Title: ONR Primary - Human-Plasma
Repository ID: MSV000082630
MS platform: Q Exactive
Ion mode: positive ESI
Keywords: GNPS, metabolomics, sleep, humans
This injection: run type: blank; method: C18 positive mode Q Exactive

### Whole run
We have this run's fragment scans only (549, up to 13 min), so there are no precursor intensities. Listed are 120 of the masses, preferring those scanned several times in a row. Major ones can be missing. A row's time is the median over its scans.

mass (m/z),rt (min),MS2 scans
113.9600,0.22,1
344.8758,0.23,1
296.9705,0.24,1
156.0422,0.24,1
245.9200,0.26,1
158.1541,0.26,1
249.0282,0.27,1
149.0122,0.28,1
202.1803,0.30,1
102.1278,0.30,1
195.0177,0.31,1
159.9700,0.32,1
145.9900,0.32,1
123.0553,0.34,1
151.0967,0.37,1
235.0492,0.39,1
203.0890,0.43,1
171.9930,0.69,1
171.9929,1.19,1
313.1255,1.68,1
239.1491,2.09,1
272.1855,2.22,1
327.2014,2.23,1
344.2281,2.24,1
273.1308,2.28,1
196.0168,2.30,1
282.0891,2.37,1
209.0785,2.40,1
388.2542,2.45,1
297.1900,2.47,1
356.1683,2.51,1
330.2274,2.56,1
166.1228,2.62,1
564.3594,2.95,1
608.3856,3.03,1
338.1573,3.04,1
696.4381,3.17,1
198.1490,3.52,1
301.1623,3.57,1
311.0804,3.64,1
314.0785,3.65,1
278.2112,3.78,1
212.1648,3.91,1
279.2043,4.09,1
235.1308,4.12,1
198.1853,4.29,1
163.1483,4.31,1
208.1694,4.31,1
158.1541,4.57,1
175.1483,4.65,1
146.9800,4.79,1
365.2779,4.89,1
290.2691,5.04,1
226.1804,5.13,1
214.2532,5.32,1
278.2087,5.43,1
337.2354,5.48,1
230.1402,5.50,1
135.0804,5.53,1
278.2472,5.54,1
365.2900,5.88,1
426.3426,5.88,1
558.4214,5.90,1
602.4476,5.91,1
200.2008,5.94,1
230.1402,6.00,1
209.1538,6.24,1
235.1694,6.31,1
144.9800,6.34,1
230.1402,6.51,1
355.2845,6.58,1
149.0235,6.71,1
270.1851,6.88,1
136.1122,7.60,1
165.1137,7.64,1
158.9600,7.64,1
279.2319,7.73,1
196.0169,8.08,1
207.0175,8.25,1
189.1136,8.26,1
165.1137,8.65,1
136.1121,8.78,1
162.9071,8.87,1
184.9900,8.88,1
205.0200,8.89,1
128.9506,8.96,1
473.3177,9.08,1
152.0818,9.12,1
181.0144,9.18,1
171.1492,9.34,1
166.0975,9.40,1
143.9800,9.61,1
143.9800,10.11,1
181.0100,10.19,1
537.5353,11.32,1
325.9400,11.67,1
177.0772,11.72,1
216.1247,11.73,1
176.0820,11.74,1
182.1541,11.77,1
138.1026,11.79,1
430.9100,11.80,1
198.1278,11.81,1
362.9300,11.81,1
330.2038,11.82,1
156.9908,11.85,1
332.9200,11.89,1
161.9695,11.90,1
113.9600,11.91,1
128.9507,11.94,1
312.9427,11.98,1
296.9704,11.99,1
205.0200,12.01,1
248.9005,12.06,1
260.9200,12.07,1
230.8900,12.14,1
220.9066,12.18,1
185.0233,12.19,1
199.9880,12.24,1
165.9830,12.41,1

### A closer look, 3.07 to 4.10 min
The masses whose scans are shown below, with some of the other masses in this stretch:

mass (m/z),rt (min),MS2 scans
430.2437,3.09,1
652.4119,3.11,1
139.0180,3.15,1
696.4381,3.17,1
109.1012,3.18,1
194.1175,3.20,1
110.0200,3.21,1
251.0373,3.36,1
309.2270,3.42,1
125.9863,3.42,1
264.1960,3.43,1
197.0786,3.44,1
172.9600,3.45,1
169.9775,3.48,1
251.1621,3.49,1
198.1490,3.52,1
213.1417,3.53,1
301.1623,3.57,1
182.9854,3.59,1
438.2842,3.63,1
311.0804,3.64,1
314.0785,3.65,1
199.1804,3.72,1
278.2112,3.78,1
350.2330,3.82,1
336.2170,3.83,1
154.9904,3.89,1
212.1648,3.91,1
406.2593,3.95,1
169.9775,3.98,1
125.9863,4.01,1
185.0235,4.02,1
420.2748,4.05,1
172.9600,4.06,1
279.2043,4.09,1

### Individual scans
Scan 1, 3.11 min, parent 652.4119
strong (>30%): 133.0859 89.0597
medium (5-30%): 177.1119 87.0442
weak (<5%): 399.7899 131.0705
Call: [M+NH4]+ of C28H58O15, probably HO-PEG14-OH, OCCOCCOCCOCCOCCOCCOCCOCCOCCOCCOCCOCCOCCOCCO. (p = 0.86). Class: Organooxygen compounds.
Peak formulas, by exact mass:
87.0442 C4H7O2+
89.0597 C4H9O2+ (piece *CCOCCO)
131.0705 C6H11O3+
133.0859 C6H13O3+ (piece *CCOCCOCCO)
177.1119 C8H17O4+ (piece *CCOCCOCCOCCO)
Chance of each structure for C28H58O15 [M+NH4]+:
HO-PEG14-OH, OCCOCCOCCOCCOCCOCCOCCOCCOCCOCCOCCOCCOCCOCCO 0.86
not listed 0.14

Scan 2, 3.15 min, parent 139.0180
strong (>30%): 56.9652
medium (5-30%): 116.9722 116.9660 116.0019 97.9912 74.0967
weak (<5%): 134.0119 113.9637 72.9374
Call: Likely inorganic or metal-containing ion. (p = 0.80)

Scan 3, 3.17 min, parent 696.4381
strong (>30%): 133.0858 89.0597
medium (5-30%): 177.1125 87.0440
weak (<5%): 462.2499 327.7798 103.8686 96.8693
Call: [M+NH4]+ of C30H62O16, probably HO-PEG15-OH, OCCOCCOCCOCCOCCOCCOCCOCCOCCOCCOCCOCCOCCOCCOCCO. (p = 0.89). Class: Organooxygen compounds.
Peak formulas, by exact mass:
87.0440 C4H7O2+
89.0597 C4H9O2+ (piece *CCOCCO)
133.0858 C6H13O3+ (piece *CCOCCOCCO)
177.1125 C8H17O4+ (piece *CCOCCOCCOCCO)
Chance of each structure for C30H62O16 [M+NH4]+:
HO-PEG15-OH, OCCOCCOCCOCCOCCOCCOCCOCCOCCOCCOCCOCCOCCOCCOCCO 0.89
not listed 0.11

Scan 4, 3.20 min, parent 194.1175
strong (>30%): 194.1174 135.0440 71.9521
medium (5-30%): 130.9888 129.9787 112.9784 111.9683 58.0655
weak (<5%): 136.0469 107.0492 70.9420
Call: Ion C11H16NO2+, likely [M]+ of C11H16NO2; structure open. (p = 0.81).
Peak formulas, by exact mass:
58.0655 C3H8N+ loss of C8H8O2
107.0492 C7H7O+ loss of C4H9NO
135.0440 C8H7O2+ loss of C3H9N
194.1174 C11H16NO2+ precursor
Chance of each structure for C11H16NO2 [M]+:
(4-carboxyphenyl)methyl-trimethylazanium, C[N+](C)(C)Cc1ccc(C(=O)O)cc1 0.48
(3-carboxyphenyl)methyl-trimethylazanium, C[N+](C)(C)Cc1cccc(C(=O)O)c1 0.03
not listed 0.49

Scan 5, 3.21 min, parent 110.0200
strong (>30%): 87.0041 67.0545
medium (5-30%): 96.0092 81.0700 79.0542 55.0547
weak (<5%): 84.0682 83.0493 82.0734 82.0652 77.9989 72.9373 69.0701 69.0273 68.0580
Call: Unassigned.

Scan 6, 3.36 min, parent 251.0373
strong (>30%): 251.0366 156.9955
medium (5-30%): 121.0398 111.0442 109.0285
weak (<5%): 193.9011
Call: [M+H]+ of C12H10O4S, probably Bisphenol S, O=S(=O)(c1ccc(O)cc1)c1ccc(O)cc1. (p = 0.78). Class: Benzene and substituted derivatives.
Peak formulas, by exact mass:
109.0285 C6H5O2+ loss of C6H6O2S
111.0442 C6H7O2+ loss of C6H4O2S
156.9955 C6H5O3S+ (piece *S(=O)(=O)c1ccc(O)cc1)
251.0366 C12H11O4S+ precursor
Chance of each structure for C12H10O4S [M+H]+:
Bisphenol S, O=S(=O)(c1ccc(O)cc1)c1ccc(O)cc1 0.78
not listed 0.22

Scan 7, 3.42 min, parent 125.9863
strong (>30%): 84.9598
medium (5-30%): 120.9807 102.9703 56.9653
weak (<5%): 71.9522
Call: Probably not a sample metabolite as such: calcium adduct ion, CaC3H4NO2+. (p = 0.65)

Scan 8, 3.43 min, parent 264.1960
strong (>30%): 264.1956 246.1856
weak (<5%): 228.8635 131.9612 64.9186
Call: Ion C16H26NO2+, likely [M+H]+ of C16H25NO2; structure open. (p = 0.71).
Peak formulas, by exact mass:
246.1856 C16H24NO+ loss of H2O
264.1956 C16H26NO2+ precursor
Chance of each structure for C16H25NO2 [M+H]+:
Fawcettimine, CC1CC2CC(=O)C3CCCN4CCCC23C4(O)C1 0.40
Lycodoline, CC1CC2CC(=O)C3CCCN4CCCC2(O)C34C1 0.12
Annofoline, CC1CC23C4CCCN2CCCC3C(CC4O)C1=O 0.05
not listed 0.43

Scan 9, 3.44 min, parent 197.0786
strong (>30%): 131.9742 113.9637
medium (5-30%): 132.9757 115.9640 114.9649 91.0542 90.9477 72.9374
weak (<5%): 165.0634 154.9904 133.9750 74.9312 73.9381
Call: Likely inorganic or metal-containing ion. (p = 0.80)

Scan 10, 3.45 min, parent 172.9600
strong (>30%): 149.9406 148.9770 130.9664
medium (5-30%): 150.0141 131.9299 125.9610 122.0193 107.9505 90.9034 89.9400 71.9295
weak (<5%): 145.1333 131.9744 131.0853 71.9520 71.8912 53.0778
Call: Likely inorganic or metal-containing ion. (p = 0.80)

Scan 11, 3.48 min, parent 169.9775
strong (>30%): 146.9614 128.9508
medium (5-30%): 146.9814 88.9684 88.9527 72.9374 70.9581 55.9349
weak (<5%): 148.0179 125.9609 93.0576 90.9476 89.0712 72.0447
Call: Likely inorganic or metal-containing ion. (p = 0.80)

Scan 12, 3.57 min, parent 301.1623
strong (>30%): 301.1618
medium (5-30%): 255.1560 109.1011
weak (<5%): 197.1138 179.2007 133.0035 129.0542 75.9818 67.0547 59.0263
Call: Neutral losses: CH2O2 to 255.1560.

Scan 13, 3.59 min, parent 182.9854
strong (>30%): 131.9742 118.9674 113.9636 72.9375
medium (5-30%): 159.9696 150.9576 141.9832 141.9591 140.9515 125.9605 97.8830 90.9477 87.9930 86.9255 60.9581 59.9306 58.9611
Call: Likely inorganic or metal-containing ion. (p = 0.80)

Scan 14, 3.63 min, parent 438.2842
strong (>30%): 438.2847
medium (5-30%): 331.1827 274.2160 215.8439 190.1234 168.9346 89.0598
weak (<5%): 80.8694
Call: Ion formula probably C24H40NO6+. This scan alone may not settle the call. (p = 0.82).
Peak formulas, by exact mass:
190.1234 C12H16NO+
274.2160 C18H28NO+ loss of C6H12O5
438.2847 C24H40NO6+ precursor

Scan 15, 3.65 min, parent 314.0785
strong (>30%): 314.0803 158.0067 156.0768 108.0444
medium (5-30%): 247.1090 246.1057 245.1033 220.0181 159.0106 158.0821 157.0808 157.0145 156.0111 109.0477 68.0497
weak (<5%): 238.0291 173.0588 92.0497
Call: No confident match or formula.

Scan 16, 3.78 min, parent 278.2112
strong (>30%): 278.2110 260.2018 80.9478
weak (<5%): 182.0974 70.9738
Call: Ion C17H28NO2+, likely [M+H]+ of C17H27NO2; structure open.

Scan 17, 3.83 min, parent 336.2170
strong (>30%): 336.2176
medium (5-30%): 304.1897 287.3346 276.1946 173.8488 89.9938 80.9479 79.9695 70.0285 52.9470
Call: Ion C19H30NO4+, likely [M+H]+ of C19H29NO4; structure open. (p = 0.71).
Peak formulas, by exact mass:
70.0285 C3H4NO+
276.1946 C17H26NO2+ loss of C2H4O2
304.1897 C18H26NO3+ loss of CH4O
336.2176 C19H30NO4+ precursor
Chance of each structure for C19H29NO4 [M+H]+:
CCOCCOc1ccc(NC(=O)C2(OC)CCCC(C)C2)cc1 0.20
CCCC(=O)C1=C(N2CCCCC2)CC(C)(C)C(C(=O)OC)C1=O 0.10
methyl 12-(4-hydroxyanilino)-12-oxododecanoate, COC(=O)CCCCCCCCCCC(=O)Nc1ccc(O)cc1 0.07
not listed 0.63

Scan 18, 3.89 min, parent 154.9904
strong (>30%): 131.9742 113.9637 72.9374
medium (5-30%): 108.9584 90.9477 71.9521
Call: Likely inorganic or metal-containing ion. (p = 0.80)

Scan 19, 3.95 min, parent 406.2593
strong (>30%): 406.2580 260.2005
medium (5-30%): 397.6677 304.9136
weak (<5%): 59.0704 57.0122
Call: Ion formula probably C23H36NO5+. This scan alone may not settle the call. (p = 0.74).
Peak formulas, by exact mass:
260.2005 C17H26NO+ loss of C6H10O4
406.2580 C23H36NO5+ precursor

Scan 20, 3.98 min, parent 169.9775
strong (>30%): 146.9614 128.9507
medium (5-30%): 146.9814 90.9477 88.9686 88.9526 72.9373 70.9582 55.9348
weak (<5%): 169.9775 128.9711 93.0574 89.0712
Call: Likely inorganic or metal-containing ion. (p = 0.80)

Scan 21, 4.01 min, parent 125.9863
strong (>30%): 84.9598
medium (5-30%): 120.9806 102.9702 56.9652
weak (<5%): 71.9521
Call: Probably not a sample metabolite as such: calcium adduct ion, CaC3H4NO2+. (p = 0.65)

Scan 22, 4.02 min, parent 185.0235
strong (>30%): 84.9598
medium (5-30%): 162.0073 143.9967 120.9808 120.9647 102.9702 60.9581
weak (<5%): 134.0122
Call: Probably not a sample metabolite as such: calcium adduct ion, CaC5H9N2O3+. (p = 0.93)

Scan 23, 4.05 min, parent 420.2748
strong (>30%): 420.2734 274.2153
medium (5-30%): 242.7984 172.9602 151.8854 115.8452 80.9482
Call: The ion is C24H38NO5+. This scan alone may not settle the call. (p = 0.94).
Peak formulas, by exact mass:
274.2153 C18H28NO+ loss of C6H10O4
420.2734 C24H38NO5+ precursor

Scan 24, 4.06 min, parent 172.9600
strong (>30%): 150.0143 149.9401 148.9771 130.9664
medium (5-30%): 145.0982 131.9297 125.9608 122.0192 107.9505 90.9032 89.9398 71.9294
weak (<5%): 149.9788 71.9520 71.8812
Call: Likely inorganic or metal-containing ion. (p = 0.80)

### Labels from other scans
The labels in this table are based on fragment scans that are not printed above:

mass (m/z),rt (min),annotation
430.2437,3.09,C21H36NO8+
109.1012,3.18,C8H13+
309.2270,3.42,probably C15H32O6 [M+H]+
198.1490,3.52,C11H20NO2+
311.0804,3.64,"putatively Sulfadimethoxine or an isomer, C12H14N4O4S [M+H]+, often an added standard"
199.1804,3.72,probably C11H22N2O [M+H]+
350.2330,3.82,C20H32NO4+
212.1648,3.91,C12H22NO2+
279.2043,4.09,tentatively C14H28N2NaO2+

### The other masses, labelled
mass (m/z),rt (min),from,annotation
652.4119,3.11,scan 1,"likely HO-PEG14-OH, C28H58O15 [M+NH4]+, usually a lab contaminant"
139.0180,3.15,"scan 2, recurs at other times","probably an inorganic or metal-containing ion (perhaps background, or a peak's tail)"
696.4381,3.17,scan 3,"likely HO-PEG15-OH, C30H62O16 [M+NH4]+, usually a lab contaminant"
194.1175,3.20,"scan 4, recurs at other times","probably C11H16NO2 [M]+ (perhaps background, or a peak's tail)"
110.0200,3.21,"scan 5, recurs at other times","unknown (perhaps background, or a peak's tail)"
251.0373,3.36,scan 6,"likely Bisphenol S, C12H10O4S [M+H]+, usually a lab contaminant"
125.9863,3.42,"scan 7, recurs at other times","probably a calcium adduct ion (perhaps background, or a peak's tail)"
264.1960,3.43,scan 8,probably C16H25NO2 [M+H]+
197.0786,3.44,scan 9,probably an inorganic or metal-containing ion
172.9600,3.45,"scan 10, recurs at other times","probably an inorganic or metal-containing ion (perhaps background, or a peak's tail)"
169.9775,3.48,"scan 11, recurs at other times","probably an inorganic or metal-containing ion (perhaps background, or a peak's tail)"
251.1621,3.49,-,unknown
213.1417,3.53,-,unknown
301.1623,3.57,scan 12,unknown
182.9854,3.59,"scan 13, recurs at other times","probably an inorganic or metal-containing ion (perhaps background, or a peak's tail)"
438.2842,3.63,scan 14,tentatively C24H40NO6+
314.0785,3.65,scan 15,unknown
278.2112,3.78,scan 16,probably C17H27NO2 [M+H]+
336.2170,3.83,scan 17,probably C19H29NO4 [M+H]+
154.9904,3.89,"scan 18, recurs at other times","probably an inorganic or metal-containing ion (perhaps background, or a peak's tail)"
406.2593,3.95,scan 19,tentatively C23H36NO5+
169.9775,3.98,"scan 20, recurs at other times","probably an inorganic or metal-containing ion (perhaps background, or a peak's tail)"
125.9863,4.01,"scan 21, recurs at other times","probably a calcium adduct ion (perhaps background, or a peak's tail)"
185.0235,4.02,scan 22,probably a calcium adduct ion
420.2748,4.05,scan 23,probably C24H38NO5+
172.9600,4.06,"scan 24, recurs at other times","probably an inorganic or metal-containing ion (perhaps background, or a peak's tail)"